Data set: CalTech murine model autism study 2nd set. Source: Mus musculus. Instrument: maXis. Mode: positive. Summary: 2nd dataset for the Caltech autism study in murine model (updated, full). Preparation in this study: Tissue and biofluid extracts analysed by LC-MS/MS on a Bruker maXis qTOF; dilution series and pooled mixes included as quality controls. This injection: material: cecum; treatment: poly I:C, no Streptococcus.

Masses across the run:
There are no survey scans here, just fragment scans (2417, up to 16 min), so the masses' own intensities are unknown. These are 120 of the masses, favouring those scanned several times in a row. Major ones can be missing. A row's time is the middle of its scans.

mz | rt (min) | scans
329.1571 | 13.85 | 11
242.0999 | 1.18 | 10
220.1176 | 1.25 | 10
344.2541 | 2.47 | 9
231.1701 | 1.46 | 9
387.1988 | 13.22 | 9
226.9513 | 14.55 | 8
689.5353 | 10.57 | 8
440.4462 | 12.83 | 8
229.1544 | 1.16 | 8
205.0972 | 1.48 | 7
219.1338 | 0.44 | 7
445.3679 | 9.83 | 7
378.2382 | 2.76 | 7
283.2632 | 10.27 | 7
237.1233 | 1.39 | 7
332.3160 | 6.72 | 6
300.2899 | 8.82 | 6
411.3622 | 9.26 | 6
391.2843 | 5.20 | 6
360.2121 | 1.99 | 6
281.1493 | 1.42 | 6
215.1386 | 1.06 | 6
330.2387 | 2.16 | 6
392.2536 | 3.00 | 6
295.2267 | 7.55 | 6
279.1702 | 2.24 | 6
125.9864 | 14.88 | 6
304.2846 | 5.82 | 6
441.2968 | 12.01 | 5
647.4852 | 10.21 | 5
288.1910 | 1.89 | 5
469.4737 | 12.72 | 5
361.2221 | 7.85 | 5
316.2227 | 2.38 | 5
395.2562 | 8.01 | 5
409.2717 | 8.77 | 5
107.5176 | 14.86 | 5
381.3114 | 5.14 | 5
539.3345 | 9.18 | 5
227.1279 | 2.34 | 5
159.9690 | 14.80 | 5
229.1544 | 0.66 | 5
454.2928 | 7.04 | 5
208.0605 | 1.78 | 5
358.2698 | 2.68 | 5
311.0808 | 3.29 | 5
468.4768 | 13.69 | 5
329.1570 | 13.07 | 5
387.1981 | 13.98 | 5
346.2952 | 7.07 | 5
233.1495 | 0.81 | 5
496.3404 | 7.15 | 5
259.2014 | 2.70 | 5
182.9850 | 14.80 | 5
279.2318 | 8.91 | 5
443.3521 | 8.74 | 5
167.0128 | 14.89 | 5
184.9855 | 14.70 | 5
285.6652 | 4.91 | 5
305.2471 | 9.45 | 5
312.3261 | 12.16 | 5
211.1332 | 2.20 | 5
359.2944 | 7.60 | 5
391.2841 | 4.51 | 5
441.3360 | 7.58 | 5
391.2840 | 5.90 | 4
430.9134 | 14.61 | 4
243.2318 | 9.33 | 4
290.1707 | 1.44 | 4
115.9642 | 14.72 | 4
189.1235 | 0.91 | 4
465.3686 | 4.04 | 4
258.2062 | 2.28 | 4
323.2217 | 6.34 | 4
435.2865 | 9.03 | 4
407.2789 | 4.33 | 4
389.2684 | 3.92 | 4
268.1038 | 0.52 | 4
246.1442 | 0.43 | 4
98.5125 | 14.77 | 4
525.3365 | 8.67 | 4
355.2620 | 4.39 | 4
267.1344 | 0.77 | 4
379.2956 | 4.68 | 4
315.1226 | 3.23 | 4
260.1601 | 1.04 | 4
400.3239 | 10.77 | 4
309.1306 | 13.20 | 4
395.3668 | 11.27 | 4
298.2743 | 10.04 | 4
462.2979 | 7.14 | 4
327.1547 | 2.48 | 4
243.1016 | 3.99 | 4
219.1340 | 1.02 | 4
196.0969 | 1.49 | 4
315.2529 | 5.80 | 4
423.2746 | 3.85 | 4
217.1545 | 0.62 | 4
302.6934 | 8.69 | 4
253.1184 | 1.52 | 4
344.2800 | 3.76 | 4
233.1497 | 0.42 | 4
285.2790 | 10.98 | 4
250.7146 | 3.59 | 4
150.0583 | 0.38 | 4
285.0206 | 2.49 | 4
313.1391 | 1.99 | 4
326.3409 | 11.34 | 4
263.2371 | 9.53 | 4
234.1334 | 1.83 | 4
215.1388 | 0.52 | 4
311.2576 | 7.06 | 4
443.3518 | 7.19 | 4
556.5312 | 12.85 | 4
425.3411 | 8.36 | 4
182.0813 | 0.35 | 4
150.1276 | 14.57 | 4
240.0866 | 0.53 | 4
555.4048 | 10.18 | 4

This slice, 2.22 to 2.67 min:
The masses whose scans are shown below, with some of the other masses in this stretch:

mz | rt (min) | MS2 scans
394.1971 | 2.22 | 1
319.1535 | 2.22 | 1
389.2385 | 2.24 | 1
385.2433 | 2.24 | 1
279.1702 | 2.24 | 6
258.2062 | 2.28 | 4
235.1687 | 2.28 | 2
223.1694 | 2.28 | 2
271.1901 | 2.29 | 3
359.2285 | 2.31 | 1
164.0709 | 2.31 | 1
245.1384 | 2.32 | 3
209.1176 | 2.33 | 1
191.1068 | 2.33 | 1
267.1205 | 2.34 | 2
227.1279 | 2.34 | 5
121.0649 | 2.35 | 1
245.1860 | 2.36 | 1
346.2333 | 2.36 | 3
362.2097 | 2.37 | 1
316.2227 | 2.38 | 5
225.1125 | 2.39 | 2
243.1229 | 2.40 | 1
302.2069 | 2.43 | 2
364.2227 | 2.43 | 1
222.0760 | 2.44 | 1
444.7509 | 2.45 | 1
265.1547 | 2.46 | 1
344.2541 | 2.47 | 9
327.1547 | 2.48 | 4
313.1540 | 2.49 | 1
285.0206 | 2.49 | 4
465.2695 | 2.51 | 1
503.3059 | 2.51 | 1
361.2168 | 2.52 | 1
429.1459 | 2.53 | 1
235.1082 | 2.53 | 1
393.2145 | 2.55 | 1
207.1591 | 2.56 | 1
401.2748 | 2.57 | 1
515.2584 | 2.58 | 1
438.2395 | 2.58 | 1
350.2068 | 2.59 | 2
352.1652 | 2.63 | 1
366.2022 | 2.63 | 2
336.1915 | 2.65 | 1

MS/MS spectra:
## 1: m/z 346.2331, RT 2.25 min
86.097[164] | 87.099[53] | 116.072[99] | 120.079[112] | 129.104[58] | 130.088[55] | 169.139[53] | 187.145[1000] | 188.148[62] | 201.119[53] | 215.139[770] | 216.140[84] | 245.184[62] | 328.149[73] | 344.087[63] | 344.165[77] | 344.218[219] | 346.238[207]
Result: Likely formula C16H31N3O5 ([M+H]+, ion C16H32N3O5+). Class: Carboxylic acids and derivatives.
Fragment ions:
- 215.139 C10H19N2O3+
- 187.145 C9H19N2O2+
- 86.097 C5H12N+
Chance of each structure for C16H31N3O5 [M+H]+:
- 21% Thr-Ile-Ile, CCC(C)C(NC(=O)C(NC(=O)C(N)C(C)O)C(C)CC)C(=O)O
- 15% Thr-Leu-Ile, CCC(C)C(NC(=O)C(CC(C)C)NC(=O)C(N)C(C)O)C(=O)O
- 10% Thr-Ile-Leu, CCC(C)C(NC(=O)C(N)C(C)O)C(=O)NC(CC(C)C)C(=O)O
- 6% Thr-Leu-Leu, CC(C)CC(NC(=O)C(CC(C)C)NC(=O)C(N)C(C)O)C(=O)O
- 48% not listed

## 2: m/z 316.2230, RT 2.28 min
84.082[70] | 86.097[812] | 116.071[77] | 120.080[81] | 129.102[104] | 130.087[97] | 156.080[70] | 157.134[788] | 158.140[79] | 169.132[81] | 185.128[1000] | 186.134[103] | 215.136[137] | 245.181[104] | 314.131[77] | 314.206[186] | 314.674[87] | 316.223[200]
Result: Likely formula C15H29N3O4 ([M+H]+, ion C15H30N3O4+). A better scan would help confirm this.
Fragment ions:
- 316.223 C15H30N3O4+ precursor
- 185.128 C9H17N2O2+
- 157.134 C8H17N2O+
- 129.102 C6H13N2O+
- 120.080 C8H10N+
- 116.071 C5H10NO2+
- 86.097 C5H12N+
Chance of each structure for C15H29N3O4 [M+H]+:
- 15% Leu-Ala-Leu, CC(C)CC(N)C(=O)NC(C)C(=O)NC(CC(C)C)C(=O)O
- 6% Ile-Ala-Ile, CCC(C)C(N)C(=O)NC(C)C(=O)NC(C(=O)O)C(C)CC
- 5% Ala-Leu-Leu, CC(C)CC(NC(=O)C(CC(C)C)NC(=O)C(C)N)C(=O)O
- 5% Ala-Ile-Ile, CCC(C)C(NC(=O)C(NC(=O)C(C)N)C(C)CC)C(=O)O
- 4% Ile-Ala-Leu, CCC(C)C(N)C(=O)NC(C)C(=O)NC(CC(C)C)C(=O)O
- 65% not listed

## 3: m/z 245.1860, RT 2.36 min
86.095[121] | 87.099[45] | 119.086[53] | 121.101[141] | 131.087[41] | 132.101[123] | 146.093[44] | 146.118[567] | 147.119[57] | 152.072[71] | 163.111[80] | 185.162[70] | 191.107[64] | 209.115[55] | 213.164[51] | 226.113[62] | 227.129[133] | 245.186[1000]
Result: Tentative composition C12H25N2O3+. This spectrum alone may not be enough to confirm it.
Fragment ions:
- 245.186 C12H25N2O3+ precursor
- 163.111 C11H15O+
- 146.118 C7H16NO2+ (loss of C5H9NO)
- 121.101 C9H13+
- 119.086 C9H11+
Chance of each structure for C12H24N2O3 [M+H]+:
- 21% Leucylleucine, CC(C)CC(N)C(=O)NC(CC(C)C)C(=O)O
- 3% H-Leu-Ile-OH, CCC(C)C(NC(=O)C(N)CC(C)C)C(=O)O
- 76% not listed

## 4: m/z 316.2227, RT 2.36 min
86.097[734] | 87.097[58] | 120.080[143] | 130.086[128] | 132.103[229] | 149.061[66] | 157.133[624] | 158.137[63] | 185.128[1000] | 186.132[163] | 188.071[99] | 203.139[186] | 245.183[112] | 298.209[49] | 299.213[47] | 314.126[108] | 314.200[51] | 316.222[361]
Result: Likely formula C15H29N3O4 ([M+H]+, ion C15H30N3O4+). A better scan would help confirm this.
Fragment ions:
- 316.222 C15H30N3O4+ precursor
- 203.139 C9H19N2O3+
- 185.128 C9H17N2O2+
- 157.133 C8H17N2O+
- 132.103 C6H14NO2+
- 130.086 C6H12NO2+
- 120.080 C8H10N+
- 86.097 C5H12N+

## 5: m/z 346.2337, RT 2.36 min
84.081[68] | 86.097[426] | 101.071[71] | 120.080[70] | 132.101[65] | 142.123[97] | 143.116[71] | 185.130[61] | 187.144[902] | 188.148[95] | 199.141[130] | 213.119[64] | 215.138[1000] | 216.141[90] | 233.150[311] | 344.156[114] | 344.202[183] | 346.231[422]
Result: Likely formula C16H31N3O5 ([M+H]+, ion C16H32N3O5+). A better scan would help confirm this.
Fragment ions:
- 346.231 C16H32N3O5+ precursor
- 233.150 C10H21N2O4+
- 187.144 C9H19N2O2+
- 142.123 C8H16NO+
- 101.071 C4H9N2O+
- 86.097 C5H12N+
- 84.081 C5H10N+

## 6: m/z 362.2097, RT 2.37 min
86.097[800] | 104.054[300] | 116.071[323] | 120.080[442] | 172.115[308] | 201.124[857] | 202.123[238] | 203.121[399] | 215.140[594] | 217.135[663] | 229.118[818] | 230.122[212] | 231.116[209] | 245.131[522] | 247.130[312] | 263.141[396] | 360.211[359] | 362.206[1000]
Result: Low-mass fragments fit 120.080 C8H10N+, 86.097 C5H12N+. Often a marker: 120.080 (phenylalanine immonium), 86.097 (leucine or isoleucine immonium); isomers are possible.

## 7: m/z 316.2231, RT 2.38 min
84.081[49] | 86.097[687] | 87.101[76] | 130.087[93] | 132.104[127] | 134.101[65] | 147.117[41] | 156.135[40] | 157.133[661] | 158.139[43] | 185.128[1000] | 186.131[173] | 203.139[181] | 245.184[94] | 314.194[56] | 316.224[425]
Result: Likely formula C15H29N3O4 ([M+H]+, ion C15H30N3O4+).
Fragment ions:
- 316.224 C15H30N3O4+ precursor
- 203.139 C9H19N2O3+
- 185.128 C9H17N2O2+
- 157.133 C8H17N2O+
- 147.117 C11H15+
- 130.087 C6H12NO2+
- 86.097 C5H12N+
- 84.081 C5H10N+

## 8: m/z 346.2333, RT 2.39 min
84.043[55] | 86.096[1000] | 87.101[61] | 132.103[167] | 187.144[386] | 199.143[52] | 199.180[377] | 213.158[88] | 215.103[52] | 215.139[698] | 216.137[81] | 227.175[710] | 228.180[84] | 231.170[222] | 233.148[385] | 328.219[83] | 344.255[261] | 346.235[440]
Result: Likely formula C16H31N3O5 ([M+H]+, ion C16H32N3O5+). Class: Polypeptides.
Fragment ions:
- 346.235 C16H32N3O5+ precursor
- 231.170 C11H23N2O3+
- 227.175 C12H23N2O2+
- 216.137 C14H18NO+
- 215.139 C10H19N2O3+
- 215.103 C9H15N2O4+
- 199.180 C11H23N2O+
- 199.143 C10H19N2O2+
- 187.144 C9H19N2O2+
- 132.103 C6H14NO2+
- 86.096 C5H12N+

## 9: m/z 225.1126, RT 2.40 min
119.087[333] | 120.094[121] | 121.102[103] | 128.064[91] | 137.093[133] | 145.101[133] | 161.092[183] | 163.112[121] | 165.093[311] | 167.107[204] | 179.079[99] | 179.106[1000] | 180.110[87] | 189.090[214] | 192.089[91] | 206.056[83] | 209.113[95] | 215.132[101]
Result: Likely formula C12H16O4 ([M+H]+, ion C12H17O4+). A better scan would help confirm this.
Fragment ions:
- 189.090 C12H13O2+ (loss of 2 H2O)
- 179.106 C11H15O2+ (loss of CH2O2)
- 167.107 C10H15O2+ (loss of C2H2O2)
- 163.112 C11H15O+ (loss of CH2O3)
- 145.101 C11H13+ (loss of CH4O4)
- 120.094 C9H12+•

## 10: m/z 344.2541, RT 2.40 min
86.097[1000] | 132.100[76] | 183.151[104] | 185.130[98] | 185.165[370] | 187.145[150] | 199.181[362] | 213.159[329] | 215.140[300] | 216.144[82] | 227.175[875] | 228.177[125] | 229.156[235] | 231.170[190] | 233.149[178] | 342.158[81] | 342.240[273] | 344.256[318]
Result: Tentatively Leu-Ile-Val, CCC(C)C(NC(=O)C(N)CC(C)C)C(=O)NC(C(=O)O)C(C)C or a related isomer (C17H33N3O4, [M+H]+).
Fragment ions:
- 344.256 C17H34N3O4+ precursor
- 233.149 C10H21N2O4+
- 231.170 C11H23N2O3+
- 227.175 C12H23N2O2+
- 215.140 C10H19N2O3+
- 213.159 C11H21N2O2+
- 199.181 C11H23N2O+
- 187.145 C9H19N2O2+
- 185.165 C10H21N2O+
- 86.097 C5H12N+

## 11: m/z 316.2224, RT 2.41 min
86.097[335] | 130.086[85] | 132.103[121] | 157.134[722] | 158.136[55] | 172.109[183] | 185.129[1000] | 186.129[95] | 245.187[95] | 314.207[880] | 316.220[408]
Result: Likely formula C15H29N3O4 ([M+H]+, ion C15H30N3O4+).
Fragment ions:
- 316.220 C15H30N3O4+ precursor
- 245.187 C12H25N2O3+ (loss of C3H5NO)
- 185.129 C9H17N2O2+
- 157.134 C8H17N2O+
- 132.103 C6H14NO2+
- 130.086 C6H12NO2+
- 86.097 C5H12N+
Chance of each structure for C15H29N3O4 [M+H]+:
- 6% Ala-Leu-Leu, CC(C)CC(NC(=O)C(CC(C)C)NC(=O)C(C)N)C(=O)O
- 4% Ala-Ile-Ile, CCC(C)C(NC(=O)C(NC(=O)C(C)N)C(C)CC)C(=O)O
- 3% Ala-Leu-Ile, CCC(C)C(NC(=O)C(CC(C)C)NC(=O)C(C)N)C(=O)O
- 3% Ala-Ile-Leu, CCC(C)C(NC(=O)C(C)N)C(=O)NC(CC(C)C)C(=O)O
- 84% not listed

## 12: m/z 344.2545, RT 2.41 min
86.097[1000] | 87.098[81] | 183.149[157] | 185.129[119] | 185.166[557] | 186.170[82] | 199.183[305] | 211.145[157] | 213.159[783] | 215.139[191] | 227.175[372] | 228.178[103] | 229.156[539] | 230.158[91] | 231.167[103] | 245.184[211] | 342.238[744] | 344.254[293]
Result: Likely formula C17H33N3O4 ([M+H]+, ion C17H34N3O4+).
Fragment ions:
- 344.254 C17H34N3O4+ precursor
- 227.175 C12H23N2O2+
- 215.139 C10H19N2O3+
- 213.159 C11H21N2O2+
- 185.166 C10H21N2O+
- 185.129 C9H17N2O2+
- 183.149 C10H19N2O+
- 86.097 C5H12N+

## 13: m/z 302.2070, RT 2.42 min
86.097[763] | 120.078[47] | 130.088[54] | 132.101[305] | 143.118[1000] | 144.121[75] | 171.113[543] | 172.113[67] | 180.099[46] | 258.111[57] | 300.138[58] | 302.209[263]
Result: Likely formula C14H27N3O4 ([M+H]+, ion C14H28N3O4+).
Fragment ions:
- 302.209 C14H28N3O4+ precursor
- 171.113 C8H15N2O2+
- 143.118 C7H15N2O+
- 132.101 C6H14NO2+
- 86.097 C5H12N+
Chance of each structure for C14H27N3O4 [M+H]+:
- 17% Gly-Ile-Ile, CCC(C)C(NC(=O)C(NC(=O)CN)C(C)CC)C(=O)O
- 5% Gly-Leu-Ile, CCC(C)C(NC(=O)C(CC(C)C)NC(=O)CN)C(=O)O
- 4% Gly-Ile-Leu, CCC(C)C(NC(=O)CN)C(=O)NC(CC(C)C)C(=O)O
- 74% not listed

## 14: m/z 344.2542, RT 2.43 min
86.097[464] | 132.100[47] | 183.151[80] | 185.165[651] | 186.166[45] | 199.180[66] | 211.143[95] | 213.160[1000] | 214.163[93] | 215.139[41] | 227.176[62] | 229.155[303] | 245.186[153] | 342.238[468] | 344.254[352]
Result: Likely formula C17H33N3O4 ([M+H]+, ion C17H34N3O4+).
Fragment ions:
- 344.254 C17H34N3O4+ precursor
- 245.186 C12H25N2O3+ (loss of C5H9NO)
- 229.155 C11H21N2O3+
- 227.176 C12H23N2O2+
- 215.139 C10H19N2O3+
- 213.160 C11H21N2O2+
- 199.180 C11H23N2O+
- 185.165 C10H21N2O+
- 86.097 C5H12N+

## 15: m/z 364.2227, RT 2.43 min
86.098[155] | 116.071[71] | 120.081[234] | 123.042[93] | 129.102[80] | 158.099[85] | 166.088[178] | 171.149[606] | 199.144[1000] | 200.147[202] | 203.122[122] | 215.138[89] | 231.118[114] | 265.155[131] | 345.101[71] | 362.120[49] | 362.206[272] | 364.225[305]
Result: Tentatively Val-Val-Phe, CC(C)C(N)C(=O)NC(C(=O)NC(Cc1ccccc1)C(=O)O)C(C)C or a related isomer (C19H29N3O4, [M+H]+).
Fragment ions:
- 364.225 C19H30N3O4+ precursor
- 265.155 C14H21N2O3+ (loss of C5H9NO)
- 199.144 C10H19N2O2+
- 171.149 C9H19N2O+
- 129.102 C6H13N2O+
- 120.081 C8H10N+
- 116.071 C5H10NO2+
Chance of each structure for C19H29N3O4 [M+H]+:
- 28% Val-Val-Phe, CC(C)C(N)C(=O)NC(C(=O)NC(Cc1ccccc1)C(=O)O)C(C)C
- 72% not listed

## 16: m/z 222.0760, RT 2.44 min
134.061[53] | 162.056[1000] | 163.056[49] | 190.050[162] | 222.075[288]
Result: Likely formula C11H11NO4 ([M+H]+, ion C11H12NO4+).
Fragment ions:
- 222.075 C11H12NO4+ precursor
- 190.050 C10H8NO3+ (loss of CH4O)
- 162.056 C9H8NO2+ (loss of C2H4O2)
- 134.061 C8H8NO+ (loss of C3H4O3)
Chance of each structure for C11H11NO4 [M+H]+:
- 12% Methyl 5-hydroxyoxindole-3-acetate, COC(=O)CC1C(=O)Nc2ccc(O)cc21
- 88% not listed

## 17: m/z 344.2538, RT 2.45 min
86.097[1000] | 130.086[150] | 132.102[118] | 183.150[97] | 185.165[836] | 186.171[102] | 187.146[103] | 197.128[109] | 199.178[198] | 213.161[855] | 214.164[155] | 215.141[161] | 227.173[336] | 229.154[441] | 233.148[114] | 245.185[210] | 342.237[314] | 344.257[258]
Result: Likely formula C17H33N3O4 ([M+H]+, ion C17H34N3O4+).
Fragment ions:
- 344.257 C17H34N3O4+ precursor
- 245.185 C12H25N2O3+ (loss of C5H9NO)
- 229.154 C11H21N2O3+
- 197.128 C10H17N2O2+
- 185.165 C10H21N2O+
- 183.150 C10H19N2O+
- 132.102 C6H14NO2+
- 130.086 C6H12NO2+
- 86.097 C5H12N+

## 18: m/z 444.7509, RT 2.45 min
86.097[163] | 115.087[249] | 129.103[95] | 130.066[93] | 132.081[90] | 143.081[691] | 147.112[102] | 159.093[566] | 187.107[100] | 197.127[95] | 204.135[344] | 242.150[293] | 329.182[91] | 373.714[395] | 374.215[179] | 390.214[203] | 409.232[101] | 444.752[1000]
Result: Low-mass fragments fit 143.081 C6H11N2O2+, 132.081 C9H10N+, 129.103 C6H13N2O+, 86.097 C5H12N+. Often a marker: 86.097 (leucine or isoleucine immonium); isomers are possible.

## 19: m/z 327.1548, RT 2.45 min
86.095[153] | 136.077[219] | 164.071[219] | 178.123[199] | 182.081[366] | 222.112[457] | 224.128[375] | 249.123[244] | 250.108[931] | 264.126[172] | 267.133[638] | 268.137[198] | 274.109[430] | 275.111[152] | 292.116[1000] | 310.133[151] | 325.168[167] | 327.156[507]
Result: Tentative composition C15H23N2O6+.
Fragment ions:
- 327.156 C15H23N2O6+ precursor
- 267.133 C13H19N2O4+ (loss of C2H4O2)
- 250.108 C13H16NO4+ (loss of C2H7NO2)
- 249.123 C13H17N2O3+ (loss of C2H6O3)
- 224.128 C12H18NO3+
- 222.112 C12H16NO3+
- 182.081 C9H12NO3+
- 178.123 C11H16NO+
- 164.071 C9H10NO2+

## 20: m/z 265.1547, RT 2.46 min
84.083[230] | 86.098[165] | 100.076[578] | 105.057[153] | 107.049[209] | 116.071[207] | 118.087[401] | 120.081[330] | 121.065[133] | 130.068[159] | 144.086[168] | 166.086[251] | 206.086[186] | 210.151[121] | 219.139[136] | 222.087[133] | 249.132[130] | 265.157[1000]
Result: Low-mass fragments fit 121.065 C8H9O+, 120.081 C8H10N+, 116.071 C5H10NO2+, 107.049 C7H7O+, 100.076 C5H10NO+. Often a marker: 120.081 (phenylalanine immonium); isomers are possible.

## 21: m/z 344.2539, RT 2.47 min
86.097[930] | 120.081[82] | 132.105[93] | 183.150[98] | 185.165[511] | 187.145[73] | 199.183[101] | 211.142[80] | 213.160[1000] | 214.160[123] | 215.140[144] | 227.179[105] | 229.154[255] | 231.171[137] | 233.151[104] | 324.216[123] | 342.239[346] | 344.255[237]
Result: Tentatively Ile-Val-Leu, CCC(C)C(N)C(=O)NC(C(=O)NC(CC(C)C)C(=O)O)C(C)C or a related isomer (C17H33N3O4, [M+H]+).
Fragment ions:
- 344.255 C17H34N3O4+ precursor
- 231.171 C11H23N2O3+
- 229.154 C11H21N2O3+
- 213.160 C11H21N2O2+
- 185.165 C10H21N2O+
- 183.150 C10H19N2O+
- 120.081 C8H10N+
- 86.097 C5H12N+

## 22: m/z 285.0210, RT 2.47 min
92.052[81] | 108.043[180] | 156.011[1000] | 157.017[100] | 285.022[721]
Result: Tentatively Sulfachloropyridazine, Nc1ccc(S(=O)(=O)Nc2ccc(Cl)nn2)cc1 (C10H9ClN4O2S, [M+H]+). Class: Benzene and substituted derivatives.
Fragment ions:
- 285.022 C10H10ClN4O2S+ precursor
- 156.011 C6H6NO2S+
- 108.043 C4H4N4+•
Chance of each structure for C10H9ClN4O2S [M+H]+:
- 64% Sulfachloropyridazine, Nc1ccc(S(=O)(=O)Nc2ccc(Cl)nn2)cc1
- 4% Sulfaclozine, Nc1ccc(S(=O)(=O)Nc2cncc(Cl)n2)cc1
- 32% not listed

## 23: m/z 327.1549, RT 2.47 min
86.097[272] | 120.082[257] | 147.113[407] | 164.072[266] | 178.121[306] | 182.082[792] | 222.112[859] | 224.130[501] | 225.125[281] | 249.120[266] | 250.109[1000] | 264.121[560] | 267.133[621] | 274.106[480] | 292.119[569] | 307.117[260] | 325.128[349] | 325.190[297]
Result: Tentative composition C15H23N2O6+.

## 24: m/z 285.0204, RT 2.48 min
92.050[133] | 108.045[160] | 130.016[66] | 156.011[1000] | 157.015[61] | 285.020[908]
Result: Tentatively Sulfachloropyridazine, Nc1ccc(S(=O)(=O)Nc2ccc(Cl)nn2)cc1 (C10H9ClN4O2S, [M+H]+).
Fragment ions:
- 285.020 C10H10ClN4O2S+ precursor
- 156.011 C6H6NO2S+
- 130.016 C4H5ClN3+
- 108.045 C6H6NO+
- 92.050 C6H6N+
Chance of each structure for C10H9ClN4O2S [M+H]+:
- 65% Sulfachloropyridazine, Nc1ccc(S(=O)(=O)Nc2ccc(Cl)nn2)cc1
- 4% Sulfaclozine, Nc1ccc(S(=O)(=O)Nc2cncc(Cl)n2)cc1
- 31% not listed

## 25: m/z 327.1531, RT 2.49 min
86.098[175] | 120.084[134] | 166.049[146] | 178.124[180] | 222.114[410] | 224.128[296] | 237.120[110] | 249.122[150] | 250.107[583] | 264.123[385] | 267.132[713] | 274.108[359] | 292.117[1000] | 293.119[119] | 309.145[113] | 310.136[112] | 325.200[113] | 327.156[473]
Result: Tentative composition C15H23N2O6+.

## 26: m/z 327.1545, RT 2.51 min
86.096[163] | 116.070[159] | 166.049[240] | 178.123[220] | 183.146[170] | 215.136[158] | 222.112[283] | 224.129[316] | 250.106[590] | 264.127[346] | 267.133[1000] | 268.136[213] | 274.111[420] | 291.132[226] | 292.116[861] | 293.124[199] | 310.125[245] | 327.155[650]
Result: Ion formula C15H23N2O6+; adduct and structure open. A better scan would help confirm this.

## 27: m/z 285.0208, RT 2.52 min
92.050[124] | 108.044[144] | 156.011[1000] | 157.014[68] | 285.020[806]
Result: Tentatively Sulfachloropyridazine, Nc1ccc(S(=O)(=O)Nc2ccc(Cl)nn2)cc1 (C10H9ClN4O2S, [M+H]+).
Fragment ions:
- 285.020 C10H10ClN4O2S+ precursor
- 156.011 C6H6NO2S+
- 108.044 C6H6NO+
- 92.050 C6H6N+
Chance of each structure for C10H9ClN4O2S [M+H]+:
- 65% Sulfachloropyridazine, Nc1ccc(S(=O)(=O)Nc2ccc(Cl)nn2)cc1
- 4% Sulfaclozine, Nc1ccc(S(=O)(=O)Nc2cncc(Cl)n2)cc1
- 31% not listed

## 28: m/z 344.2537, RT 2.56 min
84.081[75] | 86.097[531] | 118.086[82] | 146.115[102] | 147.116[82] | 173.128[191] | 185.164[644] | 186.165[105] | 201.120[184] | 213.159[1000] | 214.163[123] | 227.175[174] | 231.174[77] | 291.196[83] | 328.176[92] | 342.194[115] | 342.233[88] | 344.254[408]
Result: Likely formula C17H33N3O4 ([M+H]+, ion C17H34N3O4+). Class: Polypeptides.
Fragment ions:
- 344.254 C17H34N3O4+ precursor
- 231.174 C16H23O+
- 227.175 C12H23N2O2+
- 213.159 C11H21N2O2+
- 185.164 C10H21N2O+
- 173.128 C8H17N2O2+
- 118.086 C5H12NO2+
- 86.097 C5H12N+
- 84.081 C5H10N+

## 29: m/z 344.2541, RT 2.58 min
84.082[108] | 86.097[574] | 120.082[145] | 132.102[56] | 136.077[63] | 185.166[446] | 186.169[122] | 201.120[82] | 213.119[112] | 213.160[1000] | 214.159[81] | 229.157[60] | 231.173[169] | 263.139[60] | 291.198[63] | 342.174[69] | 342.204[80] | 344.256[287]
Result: Likely formula C17H33N3O4 ([M+H]+, ion C17H34N3O4+). A better scan would help confirm this.
Fragment ions:
- 344.256 C17H34N3O4+ precursor
- 231.173 C14H21N3+•
- 214.159 C15H20N+
- 213.160 C11H21N2O2+
- 185.166 C10H21N2O+
- 132.102 C6H14NO2+
- 86.097 C5H12N+
Chance of each structure for C17H33N3O4 [M+H]+:
- 4% Leu-Val-Ile, CCC(C)C(NC(=O)C(NC(=O)C(N)CC(C)C)C(C)C)C(=O)O
- 3% Val-Ile-Leu, CCC(C)C(NC(=O)C(N)C(C)C)C(=O)NC(CC(C)C)C(=O)O
- 3% Ile-Val-Ile, CCC(C)C(N)C(=O)NC(C(=O)NC(C(=O)O)C(C)CC)C(C)C
- 3% Ile-Val-Leu, CCC(C)C(N)C(=O)NC(C(=O)NC(CC(C)C)C(=O)O)C(C)C
- 3% Leu-Val-Leu, CC(C)CC(N)C(=O)NC(C(=O)NC(CC(C)C)C(=O)O)C(C)C
- 84% not listed

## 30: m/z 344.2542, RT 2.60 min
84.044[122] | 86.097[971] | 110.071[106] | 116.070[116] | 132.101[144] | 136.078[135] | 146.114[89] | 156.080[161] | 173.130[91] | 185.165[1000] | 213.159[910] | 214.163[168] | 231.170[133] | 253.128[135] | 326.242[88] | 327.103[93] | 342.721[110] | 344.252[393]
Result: Likely formula C17H33N3O4 ([M+H]+, ion C17H34N3O4+).
Fragment ions:
- 344.252 C17H34N3O4+ precursor
- 231.170 C11H23N2O3+
- 213.159 C11H21N2O2+
- 185.165 C10H21N2O+
- 156.080 C11H10N+
- 132.101 C6H14NO2+
- 116.070 C5H10NO2+
- 110.071 C5H8N3+
- 86.097 C5H12N+
- 84.044 C4H6NO+
Chance of each structure for C17H33N3O4 [M+H]+:
- 5% Leu-Val-Ile, CCC(C)C(NC(=O)C(NC(=O)C(N)CC(C)C)C(C)C)C(=O)O
- 4% Val-Ile-Leu, CCC(C)C(NC(=O)C(N)C(C)C)C(=O)NC(CC(C)C)C(=O)O
- 4% Ile-Val-Ile, CCC(C)C(N)C(=O)NC(C(=O)NC(C(=O)O)C(C)CC)C(C)C
- 3% Ile-Val-Leu, CCC(C)C(N)C(=O)NC(C(=O)NC(CC(C)C)C(=O)O)C(C)C
- 3% Leu-Val-Leu, CC(C)CC(N)C(=O)NC(C(=O)NC(CC(C)C)C(=O)O)C(C)C
- 81% not listed

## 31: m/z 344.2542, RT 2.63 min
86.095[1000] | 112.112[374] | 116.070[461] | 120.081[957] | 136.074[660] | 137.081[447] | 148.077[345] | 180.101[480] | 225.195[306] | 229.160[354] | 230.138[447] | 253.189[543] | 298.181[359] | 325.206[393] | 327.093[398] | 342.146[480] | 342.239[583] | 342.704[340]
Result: Tentative composition C17H34N3O4+. A better scan would help confirm this.

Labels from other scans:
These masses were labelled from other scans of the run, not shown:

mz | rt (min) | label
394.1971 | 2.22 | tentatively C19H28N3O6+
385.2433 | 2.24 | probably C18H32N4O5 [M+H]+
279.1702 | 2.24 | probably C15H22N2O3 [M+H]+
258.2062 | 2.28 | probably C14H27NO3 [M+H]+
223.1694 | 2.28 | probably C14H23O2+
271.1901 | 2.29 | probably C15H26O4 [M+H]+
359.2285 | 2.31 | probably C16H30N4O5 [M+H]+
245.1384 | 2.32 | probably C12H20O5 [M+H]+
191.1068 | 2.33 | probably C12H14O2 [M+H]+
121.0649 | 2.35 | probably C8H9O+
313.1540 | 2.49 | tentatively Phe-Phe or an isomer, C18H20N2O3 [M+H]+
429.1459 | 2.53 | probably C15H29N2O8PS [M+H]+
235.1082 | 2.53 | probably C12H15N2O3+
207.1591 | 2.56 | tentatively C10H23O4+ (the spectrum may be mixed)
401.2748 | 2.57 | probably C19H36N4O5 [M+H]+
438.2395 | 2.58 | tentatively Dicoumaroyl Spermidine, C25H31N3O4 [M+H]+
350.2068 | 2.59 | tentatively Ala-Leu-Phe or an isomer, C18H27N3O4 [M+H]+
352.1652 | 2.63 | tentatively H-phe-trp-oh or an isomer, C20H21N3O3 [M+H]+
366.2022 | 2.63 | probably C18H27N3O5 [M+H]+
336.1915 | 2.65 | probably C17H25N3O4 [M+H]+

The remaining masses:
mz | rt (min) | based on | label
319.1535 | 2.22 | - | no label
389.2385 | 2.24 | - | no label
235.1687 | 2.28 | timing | probably [M+H-2H2O]+ of the molecule that gives 271.1901 (C15H26O4)
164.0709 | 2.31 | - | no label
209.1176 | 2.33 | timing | probably [M+H-2H2O]+ of the molecule that gives 245.1384 (C12H20O5)
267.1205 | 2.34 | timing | probably [M+Na]+ of the molecule that gives 245.1384 (C12H20O5)
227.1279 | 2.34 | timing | probably [M+H-H2O]+ of the molecule that gives 245.1384 (C12H20O5)
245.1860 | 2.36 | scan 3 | tentatively C12H25N2O3+
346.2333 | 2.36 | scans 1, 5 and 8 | probably C16H31N3O5 [M+H]+
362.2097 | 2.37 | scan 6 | no label
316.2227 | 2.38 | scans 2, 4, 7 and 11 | probably C15H29N3O4 [M+H]+
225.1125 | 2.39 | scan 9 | probably C12H16O4 [M+H]+
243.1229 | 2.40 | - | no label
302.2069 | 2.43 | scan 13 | probably C14H27N3O4 [M+H]+
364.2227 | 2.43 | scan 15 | tentatively Val-Val-Phe or an isomer, C19H29N3O4 [M+H]+
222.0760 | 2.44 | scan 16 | probably C11H11NO4 [M+H]+
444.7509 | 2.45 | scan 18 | no label
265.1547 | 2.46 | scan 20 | no label
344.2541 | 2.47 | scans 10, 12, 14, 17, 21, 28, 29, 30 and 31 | tentatively Leu-Ile-Val or an isomer, C17H33N3O4 [M+H]+
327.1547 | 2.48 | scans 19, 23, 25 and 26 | tentatively C15H23N2O6+
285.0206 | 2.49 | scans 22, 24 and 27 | tentatively Sulfachloropyridazine, C10H9ClN4O2S [M+H]+, often an added standard
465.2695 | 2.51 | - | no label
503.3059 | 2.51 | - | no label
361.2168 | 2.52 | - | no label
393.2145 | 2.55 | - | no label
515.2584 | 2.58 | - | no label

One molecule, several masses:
- At 2.29 min, 2 masses probably come from one molecule, C15H26O4: 271.1901 [M+H]+ and 235.1687 [M+H-2H2O]+.
- At 2.32 min, 4 masses probably come from one molecule, C12H20O5: 245.1384 [M+H]+, 267.1205 [M+Na]+, 227.1279 [M+H-H2O]+ and 209.1176 [M+H-2H2O]+.